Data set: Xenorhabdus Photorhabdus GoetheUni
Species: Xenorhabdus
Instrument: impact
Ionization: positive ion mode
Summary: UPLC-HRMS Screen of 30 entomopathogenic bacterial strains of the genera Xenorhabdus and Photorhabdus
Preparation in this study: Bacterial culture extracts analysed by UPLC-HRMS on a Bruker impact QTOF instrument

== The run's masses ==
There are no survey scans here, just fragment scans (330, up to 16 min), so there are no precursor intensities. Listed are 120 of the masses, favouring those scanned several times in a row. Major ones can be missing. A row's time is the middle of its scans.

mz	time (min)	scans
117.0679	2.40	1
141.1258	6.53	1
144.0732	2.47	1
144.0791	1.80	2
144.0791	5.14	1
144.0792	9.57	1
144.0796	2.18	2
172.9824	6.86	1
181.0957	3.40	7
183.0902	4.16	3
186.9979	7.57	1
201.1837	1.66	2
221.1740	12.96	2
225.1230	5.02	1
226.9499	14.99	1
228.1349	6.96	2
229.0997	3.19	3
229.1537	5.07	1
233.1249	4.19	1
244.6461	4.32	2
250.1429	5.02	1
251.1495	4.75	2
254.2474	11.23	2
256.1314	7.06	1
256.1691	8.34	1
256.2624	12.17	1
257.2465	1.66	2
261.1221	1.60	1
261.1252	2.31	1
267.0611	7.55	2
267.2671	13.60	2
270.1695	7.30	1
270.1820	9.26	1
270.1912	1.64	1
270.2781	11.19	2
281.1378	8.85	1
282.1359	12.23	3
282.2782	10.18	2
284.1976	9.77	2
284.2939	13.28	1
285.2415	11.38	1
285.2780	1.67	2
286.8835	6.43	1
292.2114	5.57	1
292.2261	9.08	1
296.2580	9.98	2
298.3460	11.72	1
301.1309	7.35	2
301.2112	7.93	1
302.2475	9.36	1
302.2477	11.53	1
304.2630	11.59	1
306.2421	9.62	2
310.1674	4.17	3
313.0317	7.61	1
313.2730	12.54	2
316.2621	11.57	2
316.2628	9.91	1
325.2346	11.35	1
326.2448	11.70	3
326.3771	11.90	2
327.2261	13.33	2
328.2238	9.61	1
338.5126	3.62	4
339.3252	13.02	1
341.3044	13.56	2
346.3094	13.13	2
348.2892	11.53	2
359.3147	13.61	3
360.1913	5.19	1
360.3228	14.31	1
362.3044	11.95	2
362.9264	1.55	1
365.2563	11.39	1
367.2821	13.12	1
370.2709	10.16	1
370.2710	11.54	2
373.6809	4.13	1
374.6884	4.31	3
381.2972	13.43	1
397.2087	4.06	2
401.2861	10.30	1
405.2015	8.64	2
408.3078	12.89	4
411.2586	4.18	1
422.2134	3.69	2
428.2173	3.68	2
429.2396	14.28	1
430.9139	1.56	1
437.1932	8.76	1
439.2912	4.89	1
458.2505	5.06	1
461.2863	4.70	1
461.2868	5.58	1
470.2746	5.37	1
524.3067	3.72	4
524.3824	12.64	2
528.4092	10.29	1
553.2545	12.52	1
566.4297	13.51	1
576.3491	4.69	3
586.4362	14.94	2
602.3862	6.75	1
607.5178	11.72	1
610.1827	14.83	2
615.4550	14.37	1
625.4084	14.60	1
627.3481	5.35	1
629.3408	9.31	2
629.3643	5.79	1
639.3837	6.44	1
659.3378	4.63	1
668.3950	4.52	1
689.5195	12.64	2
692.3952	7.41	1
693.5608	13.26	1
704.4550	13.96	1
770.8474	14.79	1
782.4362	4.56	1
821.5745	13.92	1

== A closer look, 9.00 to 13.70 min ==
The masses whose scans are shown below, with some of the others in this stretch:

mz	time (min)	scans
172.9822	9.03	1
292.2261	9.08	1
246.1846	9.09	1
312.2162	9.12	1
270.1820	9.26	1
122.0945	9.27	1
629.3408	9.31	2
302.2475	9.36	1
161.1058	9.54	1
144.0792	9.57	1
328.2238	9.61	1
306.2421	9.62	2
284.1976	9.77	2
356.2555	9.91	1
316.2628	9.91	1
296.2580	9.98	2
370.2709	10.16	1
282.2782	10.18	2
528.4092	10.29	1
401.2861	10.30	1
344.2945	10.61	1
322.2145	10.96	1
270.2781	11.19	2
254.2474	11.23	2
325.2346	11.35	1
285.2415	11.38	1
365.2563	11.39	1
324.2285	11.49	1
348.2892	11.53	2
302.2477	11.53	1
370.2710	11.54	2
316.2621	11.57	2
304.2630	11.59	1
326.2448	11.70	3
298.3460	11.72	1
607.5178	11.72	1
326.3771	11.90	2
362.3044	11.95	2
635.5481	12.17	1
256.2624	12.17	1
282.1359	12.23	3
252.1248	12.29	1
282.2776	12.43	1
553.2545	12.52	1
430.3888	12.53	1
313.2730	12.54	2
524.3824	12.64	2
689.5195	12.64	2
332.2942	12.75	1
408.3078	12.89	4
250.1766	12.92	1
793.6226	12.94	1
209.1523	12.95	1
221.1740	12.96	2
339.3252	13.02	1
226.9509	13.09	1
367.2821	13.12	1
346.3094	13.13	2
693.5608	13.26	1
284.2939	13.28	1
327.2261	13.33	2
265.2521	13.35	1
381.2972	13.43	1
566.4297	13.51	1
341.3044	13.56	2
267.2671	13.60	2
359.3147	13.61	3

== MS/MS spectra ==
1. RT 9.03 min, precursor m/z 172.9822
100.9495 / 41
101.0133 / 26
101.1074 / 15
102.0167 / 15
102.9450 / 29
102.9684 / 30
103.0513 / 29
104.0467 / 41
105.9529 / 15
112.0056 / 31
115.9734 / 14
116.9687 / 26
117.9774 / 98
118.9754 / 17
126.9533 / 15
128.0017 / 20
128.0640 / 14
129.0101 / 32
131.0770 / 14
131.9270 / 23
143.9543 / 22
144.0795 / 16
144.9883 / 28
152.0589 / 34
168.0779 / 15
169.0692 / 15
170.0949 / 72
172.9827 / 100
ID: Tentative composition C5H5N2OS2+. The call may need more than this one scan. Much of the strong signal is not assigned to this ion.

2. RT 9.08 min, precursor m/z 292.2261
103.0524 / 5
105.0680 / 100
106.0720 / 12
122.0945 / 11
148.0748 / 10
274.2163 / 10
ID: [M+H]+ of C18H29NO2; a weak lead is 3-hydroxydecanoyl phenethylamine, CCCCCCCC(O)CC(=O)NCCc1ccccc1 or something close to it. This structure is predicted, not taken from a compound database. Estimated probability 0.51.
Peak assignments: 103.0524 C8H7+ loss of C10H23NO2; 105.0680 C8H9+ loss of C10H21NO2; 122.0945 C8H12N+ loss of C10H18O2; 148.0748 C9H10NO+ loss of C9H20O; 274.2163 C18H28NO+ loss of H2O

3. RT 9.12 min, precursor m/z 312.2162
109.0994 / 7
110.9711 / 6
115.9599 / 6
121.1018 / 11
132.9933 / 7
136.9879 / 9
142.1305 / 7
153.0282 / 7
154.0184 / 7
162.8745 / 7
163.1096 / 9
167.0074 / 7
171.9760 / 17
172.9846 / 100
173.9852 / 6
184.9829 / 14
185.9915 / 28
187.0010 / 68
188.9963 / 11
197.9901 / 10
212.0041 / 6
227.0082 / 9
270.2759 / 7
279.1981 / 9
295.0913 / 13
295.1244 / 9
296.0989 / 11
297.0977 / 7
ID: Tentative composition C17H30NO4+. Another ion of the same compound would help confirm this. Much of the strong signal is not assigned to this ion.

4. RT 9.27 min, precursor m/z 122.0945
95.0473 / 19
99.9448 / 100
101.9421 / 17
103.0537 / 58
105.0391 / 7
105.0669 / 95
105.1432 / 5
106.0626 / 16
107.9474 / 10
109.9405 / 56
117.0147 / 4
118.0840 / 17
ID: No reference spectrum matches. No confident formula. Neutral losses: NH3 to 105.0669.

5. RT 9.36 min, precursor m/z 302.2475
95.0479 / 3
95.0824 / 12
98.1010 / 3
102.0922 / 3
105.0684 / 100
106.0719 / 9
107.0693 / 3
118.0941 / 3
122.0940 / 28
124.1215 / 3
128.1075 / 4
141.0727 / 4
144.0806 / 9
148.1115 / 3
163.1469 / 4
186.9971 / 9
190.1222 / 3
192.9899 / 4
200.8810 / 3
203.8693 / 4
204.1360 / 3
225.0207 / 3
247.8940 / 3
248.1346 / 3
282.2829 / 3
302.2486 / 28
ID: C20H32NO+; most likely C20H31NO as [M+H]+. No structure assigned. Estimated probability 0.97.
Peak assignments: 105.0684 C8H9+ loss of C12H23NO; 122.0940 C8H12N+ loss of C12H20O; 144.0806 C10H10N+ loss of C10H22O; 163.1469 C12H19+ loss of C8H13NO

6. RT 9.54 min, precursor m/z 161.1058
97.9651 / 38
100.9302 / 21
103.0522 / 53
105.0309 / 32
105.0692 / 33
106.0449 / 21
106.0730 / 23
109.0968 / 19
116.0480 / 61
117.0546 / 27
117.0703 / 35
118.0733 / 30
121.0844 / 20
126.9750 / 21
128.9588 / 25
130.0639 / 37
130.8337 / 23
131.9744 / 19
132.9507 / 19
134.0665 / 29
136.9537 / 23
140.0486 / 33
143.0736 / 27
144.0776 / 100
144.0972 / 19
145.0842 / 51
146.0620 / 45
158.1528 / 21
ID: Tentative composition C10H13N2+. Much of the strong signal is not assigned to this ion.

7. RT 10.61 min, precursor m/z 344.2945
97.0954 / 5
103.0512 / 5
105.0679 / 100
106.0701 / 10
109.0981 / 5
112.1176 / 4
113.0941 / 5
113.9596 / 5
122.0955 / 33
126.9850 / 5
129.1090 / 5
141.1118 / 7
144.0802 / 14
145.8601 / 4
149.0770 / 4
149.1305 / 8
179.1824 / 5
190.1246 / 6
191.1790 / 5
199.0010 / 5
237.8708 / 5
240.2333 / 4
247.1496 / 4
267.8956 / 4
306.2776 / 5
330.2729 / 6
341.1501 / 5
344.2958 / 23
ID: C23H38NO+; most likely C23H37NO as [M+H]+. No structure assigned. Estimated probability 0.77. Class: Fatty Acyls.
Peak assignments: 105.0679 C8H9+; 113.0941 C7H13O+; 122.0955 C8H12N+; 144.0802 C10H10N+; 149.1305 C11H17+ loss of C12H21NO; 191.1790 C14H23+ loss of C9H15NO; 306.2776 C20H36NO+ loss of C3H2; 330.2729 C22H36NO+ loss of CH2
Chance of each structure for C23H39NO2 [M+H-H2O]+: 8-hydroxy-N-(2-phenylethyl)pentadecanamide, CCCCCCCC(O)CCCCCCC(=O)NCCc1ccccc1 0.19; not listed 0.81

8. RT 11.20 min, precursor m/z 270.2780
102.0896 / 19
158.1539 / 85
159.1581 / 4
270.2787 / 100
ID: C17H36NO+; most likely C17H35NO as [M+H]+. No structure assigned. Estimated probability 0.98.
Peak assignments: 102.0896 C5H12NO+ loss of C12H24; 158.1539 C9H20NO+ loss of C8H16; 270.2787 C17H36NO+ precursor
Chance of each structure for C17H35NO [M+H]+: N-octylnonanamide, CCCCCCCCNC(=O)CCCCCCCC 0.14; N-(2-ethylhexyl)-3,5,5-trimethylhexanamide, CCCCC(CC)CNC(=O)CC(C)CC(C)(C)C 0.09; 7-methyl-N-octyloctanamide, CCCCCCCCNC(=O)CCCCCC(C)C 0.06; not listed 0.71

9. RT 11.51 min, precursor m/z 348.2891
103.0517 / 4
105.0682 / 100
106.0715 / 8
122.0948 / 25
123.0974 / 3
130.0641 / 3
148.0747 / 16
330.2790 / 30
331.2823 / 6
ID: Putatively 3-hydroxytetradecanoyl phenethylamine (C22H37NO2, [M+H]+): C(O)(CCCCCCCCCCC)CC(=O)NCCc1ccccc1 The spectrum does not place double bonds or branches.
Peak assignments: 105.0682 C8H9+; 122.0948 C8H12N+; 130.0641 C9H8N+; 148.0747 C9H10NO+; 330.2790 C22H36NO+ loss of H2O

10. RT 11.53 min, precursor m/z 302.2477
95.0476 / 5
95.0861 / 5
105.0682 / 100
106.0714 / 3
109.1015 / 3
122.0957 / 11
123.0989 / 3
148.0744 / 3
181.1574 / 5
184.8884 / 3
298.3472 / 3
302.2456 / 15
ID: Composition C20H32NO+; not identified further. Estimated probability 1.00.
Peak assignments: 95.0476 C6H7O+; 95.0861 C7H11+; 105.0682 C8H9+ loss of C12H23NO; 122.0957 C8H12N+ loss of C12H20O; 181.1574 C12H21O+ loss of C8H11N; 302.2456 C20H32NO+ precursor

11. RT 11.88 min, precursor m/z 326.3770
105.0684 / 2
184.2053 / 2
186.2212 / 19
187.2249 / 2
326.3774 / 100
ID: [M]+ of C22H48N: Didecyl-dimethylammonium, CCCCCCCCCC[N+](C)(C)CCCCCCCCCC, or an isomer much like it. Estimated probability 0.96. Class: Organonitrogen compounds.
Peak assignments: 184.2053 C12H26N+ loss of C10H22; 186.2212 C12H28N+ loss of C10H20; 326.3774 C22H48N+ precursor

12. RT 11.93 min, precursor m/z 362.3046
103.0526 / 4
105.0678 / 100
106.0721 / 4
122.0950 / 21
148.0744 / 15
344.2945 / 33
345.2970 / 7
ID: Composition C23H40NO2+; not identified further. Estimated probability 1.00.
Peak assignments: 105.0678 C8H9+; 122.0950 C8H12N+; 148.0744 C9H10NO+; 344.2945 C23H38NO+ loss of H2O

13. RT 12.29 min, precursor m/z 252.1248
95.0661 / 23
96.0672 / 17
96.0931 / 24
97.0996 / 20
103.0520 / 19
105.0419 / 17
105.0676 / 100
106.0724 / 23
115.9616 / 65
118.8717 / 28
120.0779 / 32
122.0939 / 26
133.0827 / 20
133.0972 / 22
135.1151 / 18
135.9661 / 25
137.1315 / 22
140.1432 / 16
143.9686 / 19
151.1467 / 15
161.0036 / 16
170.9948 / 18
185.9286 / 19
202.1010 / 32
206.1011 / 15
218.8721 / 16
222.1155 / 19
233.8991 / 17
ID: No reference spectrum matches. No confident formula. Fragments with one fitting formula: 140.1432 C9H18N+, 97.0996 C7H13+.

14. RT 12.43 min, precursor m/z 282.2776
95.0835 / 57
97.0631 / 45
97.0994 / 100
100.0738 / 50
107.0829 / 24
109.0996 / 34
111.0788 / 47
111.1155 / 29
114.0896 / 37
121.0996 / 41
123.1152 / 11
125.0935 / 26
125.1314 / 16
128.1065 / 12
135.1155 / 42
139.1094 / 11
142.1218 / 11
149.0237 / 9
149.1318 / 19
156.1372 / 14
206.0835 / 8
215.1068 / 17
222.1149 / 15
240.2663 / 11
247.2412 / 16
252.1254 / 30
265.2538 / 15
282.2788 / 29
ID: C18H35NO, [M+H]+: FA 18:1 amide or an isomer (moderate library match).
Peak assignments: 95.0835 C7H11+ loss of C11H25NO; 97.0631 C6H9O+ loss of C12H27N; 97.0994 C7H13+ loss of C11H23NO; 100.0738 C5H10NO+ loss of C13H26; 107.0829 C8H11+; 109.0996 C8H13+ loss of C10H23NO; 111.0788 C7H11O+ loss of C11H25N; 111.1155 C8H15+ loss of C10H21NO; 114.0896 C6H12NO+ loss of C12H24; 121.0996 C9H13+; 123.1152 C9H15+ loss of C9H21NO; 125.0935 C8H13O+ loss of C10H23N; 125.1314 C9H17+ loss of C9H19NO; 128.1065 C7H14NO+ loss of C11H22; 135.1155 C10H15+; 139.1094 C9H15O+ loss of C9H21N; 142.1218 C8H16NO+ loss of C10H20; 149.1318 C11H17+; 156.1372 C9H18NO+ loss of C9H18; 247.2412 C18H31+ loss of H2O + NH3; 282.2788 C18H36NO+ precursor

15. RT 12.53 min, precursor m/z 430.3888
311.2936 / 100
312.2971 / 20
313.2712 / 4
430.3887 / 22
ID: [M]+ of C25H52NO4; a weak lead is bis(2-hydroxyethyl)-methyl-(2-octadecanoyloxyethyl)azanium, CCCCCCCCCCCCCCCCCC(=O)OCC[N+](C)(CCO)CCO or something close to it. Estimated probability 0.60.
Peak assignments: 311.2936 C20H39O2+ loss of C5H13NO2; 313.2712 C19H37O3+ loss of C6H15NO; 430.3887 C25H52NO4+ precursor

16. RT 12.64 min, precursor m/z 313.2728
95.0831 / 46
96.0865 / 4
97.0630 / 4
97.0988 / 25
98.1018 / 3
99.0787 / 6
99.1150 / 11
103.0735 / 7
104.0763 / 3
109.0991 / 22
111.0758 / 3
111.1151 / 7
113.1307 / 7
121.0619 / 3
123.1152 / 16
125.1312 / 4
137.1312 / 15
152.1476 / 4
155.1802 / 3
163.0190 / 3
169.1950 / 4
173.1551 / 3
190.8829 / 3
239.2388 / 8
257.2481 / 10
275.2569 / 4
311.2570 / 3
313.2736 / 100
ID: Composition C19H37O3+; not identified further. Estimated probability 1.00.
Peak assignments: 95.0831 C7H11+; 97.0630 C6H9O+; 97.0988 C7H13+; 99.0787 C6H11O+; 99.1150 C7H15+; 103.0735 C5H11O2+; 109.0991 C8H13+; 111.1151 C8H15+; 113.1307 C8H17+; 121.0619 C8H9O+; 123.1152 C9H15+ loss of C10H22O3; 125.1312 C9H17+ loss of C10H20O3; 137.1312 C10H17+ loss of C9H20O3; 169.1950 C12H25+ loss of C7H12O3; 275.2569 C16H35O3+ loss of C3H2; 313.2736 C19H37O3+ precursor

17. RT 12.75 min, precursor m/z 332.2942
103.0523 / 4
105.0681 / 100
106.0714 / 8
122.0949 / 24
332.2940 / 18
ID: C22H38NO+; most likely C22H37NO as [M+H]+. No structure assigned. Estimated probability 0.98. Class: Fatty Acyls.
Peak assignments: 103.0523 C8H7+; 105.0681 C8H9+; 122.0949 C8H12N+; 332.2940 C22H38NO+ precursor

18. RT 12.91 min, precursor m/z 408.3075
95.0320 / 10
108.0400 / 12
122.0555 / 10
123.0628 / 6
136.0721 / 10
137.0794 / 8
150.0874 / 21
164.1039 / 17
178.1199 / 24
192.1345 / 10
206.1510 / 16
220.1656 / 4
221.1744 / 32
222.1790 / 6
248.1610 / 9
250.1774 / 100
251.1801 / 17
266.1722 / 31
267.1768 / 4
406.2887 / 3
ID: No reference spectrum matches. Tentative formulas, best first: C24H42NO4+, score 0.62. If C24H42NO4+: fragment formulas: 266.1722 C15H24NO3+, 250.1774 C15H24NO2+, 248.1610 C15H22NO2+, 221.1744 C11H25O4+, 220.1656 C14H22NO+, 206.1510 C13H20NO+, 178.1199 C11H16NO+, 164.1039 C10H14NO+, 137.0794 C5H13O4+, 123.0628 C4H11O4+, 95.0320 C2H7O4+.

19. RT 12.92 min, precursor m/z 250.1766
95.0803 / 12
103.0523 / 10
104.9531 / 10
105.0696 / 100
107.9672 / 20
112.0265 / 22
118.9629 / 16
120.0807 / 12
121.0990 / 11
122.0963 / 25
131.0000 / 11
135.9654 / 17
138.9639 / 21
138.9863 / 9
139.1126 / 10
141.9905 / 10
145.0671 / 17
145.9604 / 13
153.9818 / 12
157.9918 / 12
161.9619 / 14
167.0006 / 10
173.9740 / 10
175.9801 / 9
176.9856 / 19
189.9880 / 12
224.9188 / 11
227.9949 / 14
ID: Tentative composition C15H24NO2+. Another ion of the same compound would help confirm this. Much of the strong signal is not assigned to this ion.

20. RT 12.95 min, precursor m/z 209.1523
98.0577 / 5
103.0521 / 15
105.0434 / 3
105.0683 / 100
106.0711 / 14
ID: Likely (2-(1-Propoxyethoxy)ethyl)benzene, CCCOC(C)OCCc1ccccc1 (C13H20O2, [M+H]+). Estimated probability 0.78.
Peak assignments: 103.0521 C8H7+; 105.0683 C8H9+ from *CCc1ccccc1
Chance of each structure for C13H20O2 [M+H]+: (2-(1-Propoxyethoxy)ethyl)benzene, CCCOC(C)OCCc1ccccc1 0.78; not listed 0.22

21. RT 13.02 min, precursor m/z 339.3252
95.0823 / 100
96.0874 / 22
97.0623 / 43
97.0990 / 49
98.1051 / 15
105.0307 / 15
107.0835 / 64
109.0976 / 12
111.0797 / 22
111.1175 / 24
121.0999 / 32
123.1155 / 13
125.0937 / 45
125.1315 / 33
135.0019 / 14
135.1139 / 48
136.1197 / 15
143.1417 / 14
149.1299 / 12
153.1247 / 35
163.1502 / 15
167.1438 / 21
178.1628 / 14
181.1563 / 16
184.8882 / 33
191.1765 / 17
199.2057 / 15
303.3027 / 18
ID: Composition C22H43O2+; not identified further. Estimated probability 1.00.
Peak assignments: 97.0623 C6H9O+; 97.0990 C7H13+; 107.0835 C8H11+; 111.0797 C7H11O+; 111.1175 C8H15+; 121.0999 C9H13+; 123.1155 C9H15+; 125.0937 C8H13O+; 125.1315 C9H17+; 135.1139 C10H15+; 143.1417 C9H19O+ loss of C13H24O; 149.1299 C11H17+; 153.1247 C10H17O+ loss of C12H26O; 181.1563 C12H21O+ loss of C10H22O; 199.2057 C13H27O+ loss of C9H16O; 303.3027 C22H39+ loss of 2 H2O

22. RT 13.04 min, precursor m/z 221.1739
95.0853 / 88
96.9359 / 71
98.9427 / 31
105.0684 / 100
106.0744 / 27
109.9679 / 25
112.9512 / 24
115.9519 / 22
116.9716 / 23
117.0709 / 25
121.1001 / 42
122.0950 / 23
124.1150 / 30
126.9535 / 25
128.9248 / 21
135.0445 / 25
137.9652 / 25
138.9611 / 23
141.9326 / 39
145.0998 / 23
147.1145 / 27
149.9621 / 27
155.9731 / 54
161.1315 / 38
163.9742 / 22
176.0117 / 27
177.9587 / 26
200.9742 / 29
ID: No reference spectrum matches. No confident formula. Fragments with one fitting formula: 161.1315 C12H17+.

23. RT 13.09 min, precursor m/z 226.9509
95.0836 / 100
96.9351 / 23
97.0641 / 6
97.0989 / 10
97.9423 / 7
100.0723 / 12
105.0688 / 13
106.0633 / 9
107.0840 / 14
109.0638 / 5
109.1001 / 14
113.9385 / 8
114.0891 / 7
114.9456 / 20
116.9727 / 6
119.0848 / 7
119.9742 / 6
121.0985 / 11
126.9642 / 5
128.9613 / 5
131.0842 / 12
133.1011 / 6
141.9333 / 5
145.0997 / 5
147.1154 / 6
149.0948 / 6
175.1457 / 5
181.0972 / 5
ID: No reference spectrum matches. No confident formula.

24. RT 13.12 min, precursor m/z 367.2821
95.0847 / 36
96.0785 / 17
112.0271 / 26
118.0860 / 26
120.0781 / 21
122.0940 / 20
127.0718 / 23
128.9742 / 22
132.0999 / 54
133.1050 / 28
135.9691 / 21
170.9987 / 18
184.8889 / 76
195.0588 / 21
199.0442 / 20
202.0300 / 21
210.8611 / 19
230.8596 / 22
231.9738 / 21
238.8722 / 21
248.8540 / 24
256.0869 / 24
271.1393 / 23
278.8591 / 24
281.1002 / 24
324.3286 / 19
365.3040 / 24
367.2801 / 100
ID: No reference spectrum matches. No confident formula. Fragments with one fitting formula: 118.0860 C5H12NO2+.

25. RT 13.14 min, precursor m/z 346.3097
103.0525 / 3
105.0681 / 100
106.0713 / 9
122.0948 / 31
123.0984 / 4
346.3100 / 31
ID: C23H40NO+; most likely C23H39NO as [M+H]+. No structure assigned. Estimated probability 1.00. Class: Fatty Acyls.
Peak assignments: 105.0681 C8H9+; 122.0948 C8H12N+; 346.3100 C23H40NO+ precursor
Chance of each structure for C23H39NO [M+H]+: N-(2-phenylethyl)pentadecanamide, CCCCCCCCCCCCCCC(=O)NCCc1ccccc1 0.05; not listed 0.95

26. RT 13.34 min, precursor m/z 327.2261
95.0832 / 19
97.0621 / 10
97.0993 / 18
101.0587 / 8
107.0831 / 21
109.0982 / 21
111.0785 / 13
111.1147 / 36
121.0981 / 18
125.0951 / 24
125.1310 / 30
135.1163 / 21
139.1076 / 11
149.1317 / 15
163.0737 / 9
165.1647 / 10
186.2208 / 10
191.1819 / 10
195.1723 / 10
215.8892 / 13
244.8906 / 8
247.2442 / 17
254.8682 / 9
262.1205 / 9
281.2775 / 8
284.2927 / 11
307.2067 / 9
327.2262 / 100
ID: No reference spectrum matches. Tentative formulas, best first: C17H31N2O4+, score 0.37. Fragments with one fitting formula: 149.1317 C11H17+, 135.1163 C10H15+, 125.1310 C9H17+, 111.1147 C8H15+, 97.0993 C7H13+.

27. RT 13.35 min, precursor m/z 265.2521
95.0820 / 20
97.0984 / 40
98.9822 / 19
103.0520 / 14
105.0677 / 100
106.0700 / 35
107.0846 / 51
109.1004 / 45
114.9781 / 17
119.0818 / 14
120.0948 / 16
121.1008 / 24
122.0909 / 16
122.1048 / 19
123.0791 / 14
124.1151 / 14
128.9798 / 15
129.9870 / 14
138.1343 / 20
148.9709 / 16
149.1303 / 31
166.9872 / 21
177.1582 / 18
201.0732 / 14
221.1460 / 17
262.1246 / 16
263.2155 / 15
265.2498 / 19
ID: Tentative composition C18H33O+. Much of the strong signal is not assigned to this ion.

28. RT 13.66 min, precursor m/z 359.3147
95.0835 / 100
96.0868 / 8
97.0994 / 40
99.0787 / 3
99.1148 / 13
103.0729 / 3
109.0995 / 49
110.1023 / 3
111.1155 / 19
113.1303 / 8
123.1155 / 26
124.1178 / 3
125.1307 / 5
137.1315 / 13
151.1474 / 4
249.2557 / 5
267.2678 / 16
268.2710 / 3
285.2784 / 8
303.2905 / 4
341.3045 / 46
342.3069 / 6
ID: Lipid MG 18:0 (C21H42O4, [M+H]+); chains and positions are not fixed. Estimated probability 0.90.
Peak assignments: 95.0835 C7H11+; 97.0994 C7H13+; 99.1148 C7H15+; 109.0995 C8H13+; 111.1155 C8H15+; 113.1303 C8H17+; 123.1155 C9H15+; 125.1307 C9H17+; 137.1315 C10H17+; 151.1474 C11H19+; 249.2557 C18H33+; 267.2678 C18H35O+ loss of C3H8O3; 285.2784 C18H37O2+ loss of C3H6O2; 341.3045 C21H41O3+ loss of H2O

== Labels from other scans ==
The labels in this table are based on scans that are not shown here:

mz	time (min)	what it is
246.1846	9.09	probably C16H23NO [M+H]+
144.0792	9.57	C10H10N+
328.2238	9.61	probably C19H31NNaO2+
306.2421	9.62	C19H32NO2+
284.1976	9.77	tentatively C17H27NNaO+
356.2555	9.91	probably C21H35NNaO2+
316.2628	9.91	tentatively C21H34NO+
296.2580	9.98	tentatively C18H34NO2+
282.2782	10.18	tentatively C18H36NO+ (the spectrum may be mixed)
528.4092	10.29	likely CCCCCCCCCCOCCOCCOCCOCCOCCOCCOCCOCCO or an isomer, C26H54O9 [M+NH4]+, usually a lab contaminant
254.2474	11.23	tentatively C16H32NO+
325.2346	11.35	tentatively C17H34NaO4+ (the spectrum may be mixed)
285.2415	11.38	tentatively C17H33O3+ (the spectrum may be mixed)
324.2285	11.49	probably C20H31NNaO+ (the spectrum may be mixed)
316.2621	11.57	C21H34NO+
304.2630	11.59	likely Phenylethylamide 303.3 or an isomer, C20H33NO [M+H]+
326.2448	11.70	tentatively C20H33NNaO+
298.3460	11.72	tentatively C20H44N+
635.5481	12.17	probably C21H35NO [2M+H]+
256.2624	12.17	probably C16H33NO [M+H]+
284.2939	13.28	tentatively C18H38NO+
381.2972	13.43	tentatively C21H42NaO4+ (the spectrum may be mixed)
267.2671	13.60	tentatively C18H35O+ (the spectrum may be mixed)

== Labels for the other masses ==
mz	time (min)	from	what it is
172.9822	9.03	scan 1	tentatively C5H5N2OS2+ (the spectrum may be mixed)
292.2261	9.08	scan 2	tentatively 3-hydroxydecanoyl phenethylamine or an isomer, C18H29NO2 [M+H]+
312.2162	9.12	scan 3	tentatively C17H30NO4+ (the spectrum may be mixed)
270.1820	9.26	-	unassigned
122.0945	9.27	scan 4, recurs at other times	unassigned (perhaps background, or a peak's tail)
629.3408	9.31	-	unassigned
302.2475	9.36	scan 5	probably C20H31NO [M+H]+
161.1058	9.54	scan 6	tentatively C10H13N2+ (the spectrum may be mixed)
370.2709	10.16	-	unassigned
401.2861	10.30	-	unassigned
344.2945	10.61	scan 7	probably C23H37NO [M+H]+
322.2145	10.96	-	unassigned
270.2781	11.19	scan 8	probably C17H35NO [M+H]+
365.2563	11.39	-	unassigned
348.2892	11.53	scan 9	putatively 3-hydroxytetradecanoyl phenethylamine or an isomer, C22H37NO2 [M+H]+
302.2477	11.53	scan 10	C20H32NO+
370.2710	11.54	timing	probably [M+Na]+ of the molecule that gives 348.2892 (putatively 3-hydroxytetradecanoyl phenethylamine or an isomer)
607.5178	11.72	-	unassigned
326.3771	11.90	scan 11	Didecyl-dimethylammonium or an isomer, C22H48N [M]+, usually a lab contaminant
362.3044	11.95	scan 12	C23H40NO2+
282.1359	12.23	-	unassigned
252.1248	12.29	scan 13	unassigned
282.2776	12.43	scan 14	tentatively FA 18:1 amide or an isomer, C18H35NO [M+H]+, usually a lab contaminant
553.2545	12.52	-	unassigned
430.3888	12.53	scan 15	tentatively bis(2-hydroxyethyl)-methyl-(2-octadecanoyloxyethyl)azanium or an isomer, C25H52NO4 [M]+, usually a lab contaminant
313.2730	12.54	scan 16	C19H37O3+
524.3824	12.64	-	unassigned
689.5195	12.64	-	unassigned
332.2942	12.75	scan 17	probably C22H37NO [M+H]+
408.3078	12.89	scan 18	unassigned
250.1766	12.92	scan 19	tentatively C15H24NO2+ (the spectrum may be mixed)
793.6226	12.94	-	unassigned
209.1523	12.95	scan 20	likely (2-(1-Propoxyethoxy)ethyl)benzene, C13H20O2 [M+H]+
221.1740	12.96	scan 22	unassigned
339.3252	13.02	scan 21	C22H43O2+
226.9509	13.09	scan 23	unassigned
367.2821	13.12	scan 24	unassigned
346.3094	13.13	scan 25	probably C23H39NO [M+H]+
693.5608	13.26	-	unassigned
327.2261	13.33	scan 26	unassigned
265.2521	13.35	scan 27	tentatively C18H33O+ (the spectrum may be mixed)
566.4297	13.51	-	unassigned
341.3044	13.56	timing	probably [M+H-H2O]+ of the molecule that gives 359.3147 (MG 18:0)
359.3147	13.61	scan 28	MG 18:0, C21H42O4 [M+H]+

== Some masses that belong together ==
- At 11.53 min, 2 masses probably come from one molecule, putatively 3-hydroxytetradecanoyl phenethylamine or an isomer (C22H37NO2): 348.2892 [M+H]+ and 370.2710 [M+Na]+.
- At 13.61 min, 2 masses probably come from one molecule, MG 18:0 (C21H42O4): 359.3147 [M+H]+ and 341.3044 [M+H-H2O]+.